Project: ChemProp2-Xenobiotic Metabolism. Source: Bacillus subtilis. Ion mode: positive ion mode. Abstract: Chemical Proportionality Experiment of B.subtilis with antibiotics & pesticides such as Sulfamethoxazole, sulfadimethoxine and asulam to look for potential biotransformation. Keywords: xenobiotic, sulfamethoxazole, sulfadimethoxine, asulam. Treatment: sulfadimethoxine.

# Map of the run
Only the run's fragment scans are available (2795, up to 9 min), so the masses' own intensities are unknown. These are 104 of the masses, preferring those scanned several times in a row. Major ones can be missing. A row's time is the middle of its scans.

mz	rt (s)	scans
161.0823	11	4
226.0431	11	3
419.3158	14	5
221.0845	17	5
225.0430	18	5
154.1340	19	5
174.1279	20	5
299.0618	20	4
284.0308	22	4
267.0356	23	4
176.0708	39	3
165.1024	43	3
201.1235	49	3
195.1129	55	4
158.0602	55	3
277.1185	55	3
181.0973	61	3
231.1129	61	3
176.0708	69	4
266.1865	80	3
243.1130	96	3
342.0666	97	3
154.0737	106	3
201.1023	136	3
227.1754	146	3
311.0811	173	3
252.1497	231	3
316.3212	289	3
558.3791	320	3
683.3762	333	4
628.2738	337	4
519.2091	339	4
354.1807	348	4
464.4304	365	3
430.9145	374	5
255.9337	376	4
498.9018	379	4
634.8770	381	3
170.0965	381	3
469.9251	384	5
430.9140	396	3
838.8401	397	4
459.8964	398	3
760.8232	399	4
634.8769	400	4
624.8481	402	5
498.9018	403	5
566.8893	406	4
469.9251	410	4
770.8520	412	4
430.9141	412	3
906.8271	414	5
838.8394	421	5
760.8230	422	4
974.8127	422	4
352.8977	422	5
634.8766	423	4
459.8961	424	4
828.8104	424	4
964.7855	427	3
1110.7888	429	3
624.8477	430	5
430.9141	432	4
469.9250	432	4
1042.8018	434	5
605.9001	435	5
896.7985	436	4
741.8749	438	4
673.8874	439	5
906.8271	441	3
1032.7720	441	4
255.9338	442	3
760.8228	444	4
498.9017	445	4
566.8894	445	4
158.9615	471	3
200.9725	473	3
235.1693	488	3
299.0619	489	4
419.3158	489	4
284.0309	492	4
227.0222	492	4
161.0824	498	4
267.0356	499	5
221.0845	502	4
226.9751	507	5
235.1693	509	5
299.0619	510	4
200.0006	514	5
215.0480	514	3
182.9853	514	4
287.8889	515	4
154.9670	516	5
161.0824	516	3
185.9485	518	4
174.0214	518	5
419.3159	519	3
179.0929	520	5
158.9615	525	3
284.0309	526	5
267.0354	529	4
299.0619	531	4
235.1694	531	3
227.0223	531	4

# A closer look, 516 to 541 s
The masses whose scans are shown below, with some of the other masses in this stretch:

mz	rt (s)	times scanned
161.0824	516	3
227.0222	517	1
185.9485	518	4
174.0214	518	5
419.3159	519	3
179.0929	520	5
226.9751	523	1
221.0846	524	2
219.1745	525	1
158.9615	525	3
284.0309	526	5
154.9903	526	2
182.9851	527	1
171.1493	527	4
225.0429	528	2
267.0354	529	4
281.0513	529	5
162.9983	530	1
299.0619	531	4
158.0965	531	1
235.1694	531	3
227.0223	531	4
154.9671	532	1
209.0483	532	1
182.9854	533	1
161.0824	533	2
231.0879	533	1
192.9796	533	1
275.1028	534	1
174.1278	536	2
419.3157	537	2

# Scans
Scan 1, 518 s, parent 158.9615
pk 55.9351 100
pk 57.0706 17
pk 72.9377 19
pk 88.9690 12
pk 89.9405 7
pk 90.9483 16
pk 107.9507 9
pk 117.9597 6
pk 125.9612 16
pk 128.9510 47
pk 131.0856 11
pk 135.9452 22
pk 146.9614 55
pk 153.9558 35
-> Likely salt cluster ion.

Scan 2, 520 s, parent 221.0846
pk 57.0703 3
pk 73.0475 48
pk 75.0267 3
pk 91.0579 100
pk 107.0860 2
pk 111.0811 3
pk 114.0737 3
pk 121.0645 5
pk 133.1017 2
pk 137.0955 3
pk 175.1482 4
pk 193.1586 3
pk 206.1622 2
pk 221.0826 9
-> Likely metal adduct ion. A better scan would help confirm this.

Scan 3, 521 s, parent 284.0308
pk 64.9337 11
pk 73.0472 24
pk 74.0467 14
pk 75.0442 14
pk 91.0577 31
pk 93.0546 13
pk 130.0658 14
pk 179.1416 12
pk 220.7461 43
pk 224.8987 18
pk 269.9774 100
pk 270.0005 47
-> Likely inorganic or metal-containing ion. A better scan would help confirm this.

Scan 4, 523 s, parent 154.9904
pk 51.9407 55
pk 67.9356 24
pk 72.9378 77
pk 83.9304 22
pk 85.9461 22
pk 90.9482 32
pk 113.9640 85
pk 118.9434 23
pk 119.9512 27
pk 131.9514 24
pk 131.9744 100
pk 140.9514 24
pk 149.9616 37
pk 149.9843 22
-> Likely inorganic or metal-containing ion.

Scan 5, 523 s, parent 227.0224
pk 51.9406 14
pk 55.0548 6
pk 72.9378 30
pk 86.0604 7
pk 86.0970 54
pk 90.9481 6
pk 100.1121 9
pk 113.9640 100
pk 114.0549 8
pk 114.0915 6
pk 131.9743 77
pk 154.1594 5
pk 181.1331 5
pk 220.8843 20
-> Likely inorganic or metal-containing ion. A better scan would help confirm this.

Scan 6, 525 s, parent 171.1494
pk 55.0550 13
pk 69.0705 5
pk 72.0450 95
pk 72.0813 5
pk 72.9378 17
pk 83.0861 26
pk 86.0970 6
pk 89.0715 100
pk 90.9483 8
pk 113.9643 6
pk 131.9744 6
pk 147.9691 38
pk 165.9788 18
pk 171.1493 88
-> [M+H]+ of C9H18N2O; best candidate, uncertain: 3-Cyclohexyl-1,1-dimethylurea, CN(C)C(=O)NC1CCCCC1.
Peaks: 171.1493: C9H19N2O+ (precursor); 89.0715: C3H9N2O+ (C6H10 lost); 86.0970: C5H12N+ (C4H7NO lost); 83.0861: C6H11+ (C3H8N2O lost); 72.0813: C4H10N+ (C5H9NO lost); 72.0450: C3H6NO+ (C6H13N lost); 69.0705: C5H9+; 55.0550: C4H7+
Chance of each structure for C9H18N2O [M+H]+: 3-Cyclohexyl-1,1-dimethylurea, CN(C)C(=O)NC1CCCCC1 (0.57); none of these (0.43)

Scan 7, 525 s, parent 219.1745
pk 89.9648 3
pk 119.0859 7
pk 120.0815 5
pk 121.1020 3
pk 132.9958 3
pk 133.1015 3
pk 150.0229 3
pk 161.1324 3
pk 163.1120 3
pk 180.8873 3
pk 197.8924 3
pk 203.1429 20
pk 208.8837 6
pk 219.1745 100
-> Neutral losses: C4H8 to 163.1120. Candidate ion formulas, none certain: C15H23O+, score 0.72. Under C15H23O+: fragment formulas: 203.1429 C14H19O+, 163.1120 C11H15O+, 161.1324 C12H17+, 133.1015 C10H13+, 121.1020 C9H13+, 119.0859 C9H11+. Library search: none.

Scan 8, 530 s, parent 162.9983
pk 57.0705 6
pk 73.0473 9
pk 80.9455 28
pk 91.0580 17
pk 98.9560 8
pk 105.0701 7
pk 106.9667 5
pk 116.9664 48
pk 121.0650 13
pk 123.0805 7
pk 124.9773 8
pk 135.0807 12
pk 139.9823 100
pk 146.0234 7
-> Likely inorganic or metal-containing ion.

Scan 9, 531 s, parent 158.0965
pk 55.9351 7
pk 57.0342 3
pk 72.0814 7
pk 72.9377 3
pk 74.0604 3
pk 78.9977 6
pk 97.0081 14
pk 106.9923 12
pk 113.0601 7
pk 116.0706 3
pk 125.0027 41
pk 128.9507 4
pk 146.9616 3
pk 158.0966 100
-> Best ion formula, uncertain: C11H12N+. May be an in-source fragment.

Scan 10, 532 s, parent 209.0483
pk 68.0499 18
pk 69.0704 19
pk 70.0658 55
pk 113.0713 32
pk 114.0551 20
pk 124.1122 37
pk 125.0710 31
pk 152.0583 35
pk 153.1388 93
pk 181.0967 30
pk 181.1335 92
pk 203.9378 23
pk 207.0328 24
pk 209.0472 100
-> Likely siloxane background ion. A better scan would help confirm this.

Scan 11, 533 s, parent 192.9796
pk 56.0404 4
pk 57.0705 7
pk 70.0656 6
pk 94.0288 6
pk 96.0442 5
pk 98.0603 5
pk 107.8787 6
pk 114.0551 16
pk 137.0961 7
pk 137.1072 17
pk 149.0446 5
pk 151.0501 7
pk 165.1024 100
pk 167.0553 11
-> Likely inorganic or metal-containing ion. A better scan would help confirm this.

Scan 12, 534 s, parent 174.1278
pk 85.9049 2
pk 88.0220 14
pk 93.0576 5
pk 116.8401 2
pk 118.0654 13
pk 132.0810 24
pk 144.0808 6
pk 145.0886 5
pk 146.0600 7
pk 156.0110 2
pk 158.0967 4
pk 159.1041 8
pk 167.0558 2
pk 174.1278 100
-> [M+H]+ of C12H15N; a weak lead is 2,2,4-Trimethyl-1,2-dihydroquinoline, CC1=CC(C)(C)Nc2ccccc21 or something close to it.
Peaks: 174.1278: C12H16N+ (precursor); 159.1041: C11H13N+•; 158.0967: C11H12N+ (CH4 lost); 145.0886: C10H11N+•; 144.0808: C10H10N+ (C2H6 lost); 132.0810: C9H10N+ (C3H6 lost); 118.0654: C8H8N+ (C4H8 lost); 93.0576: C6H7N+•
Chance of each structure for C12H15N [M+H]+: 2,2,4-Trimethyl-1,2-dihydroquinoline, CC1=CC(C)(C)Nc2ccccc21 (0.40); none of these (0.60)

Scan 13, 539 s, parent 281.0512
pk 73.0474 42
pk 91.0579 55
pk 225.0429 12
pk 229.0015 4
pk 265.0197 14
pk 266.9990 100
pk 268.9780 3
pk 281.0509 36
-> Likely siloxane background ion.

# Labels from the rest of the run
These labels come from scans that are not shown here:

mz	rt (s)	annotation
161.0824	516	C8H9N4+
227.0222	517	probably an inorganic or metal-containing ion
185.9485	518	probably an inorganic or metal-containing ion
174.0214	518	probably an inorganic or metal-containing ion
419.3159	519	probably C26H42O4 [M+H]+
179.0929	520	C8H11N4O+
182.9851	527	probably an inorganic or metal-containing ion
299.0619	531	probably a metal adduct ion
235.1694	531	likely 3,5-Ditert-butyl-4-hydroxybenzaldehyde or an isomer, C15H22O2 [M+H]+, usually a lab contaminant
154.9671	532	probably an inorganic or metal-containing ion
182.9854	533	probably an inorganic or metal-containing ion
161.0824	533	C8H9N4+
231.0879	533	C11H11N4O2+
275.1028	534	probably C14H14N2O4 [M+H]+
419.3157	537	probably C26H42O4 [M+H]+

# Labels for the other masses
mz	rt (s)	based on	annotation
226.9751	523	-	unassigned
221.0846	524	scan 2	probably a metal adduct ion
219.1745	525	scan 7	unassigned
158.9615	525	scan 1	probably a salt cluster ion
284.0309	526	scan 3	probably an inorganic or metal-containing ion
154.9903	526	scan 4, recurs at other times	probably an inorganic or metal-containing ion (perhaps background, or a peak's tail)
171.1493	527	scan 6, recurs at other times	tentatively 3-Cyclohexyl-1,1-dimethylurea, C9H18N2O [M+H]+ (perhaps background, or a peak's tail)
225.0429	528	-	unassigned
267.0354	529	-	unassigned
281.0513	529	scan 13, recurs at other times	probably a siloxane background ion (perhaps background, or a peak's tail)
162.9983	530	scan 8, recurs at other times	probably an inorganic or metal-containing ion (perhaps background, or a peak's tail)
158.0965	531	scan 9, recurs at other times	tentatively C11H12N+ (perhaps background, or a peak's tail)
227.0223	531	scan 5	probably an inorganic or metal-containing ion
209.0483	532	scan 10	probably a siloxane background ion
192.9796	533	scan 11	probably an inorganic or metal-containing ion
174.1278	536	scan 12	tentatively 2,2,4-Trimethyl-1,2-dihydroquinoline or an isomer, C12H15N [M+H]+, usually a lab contaminant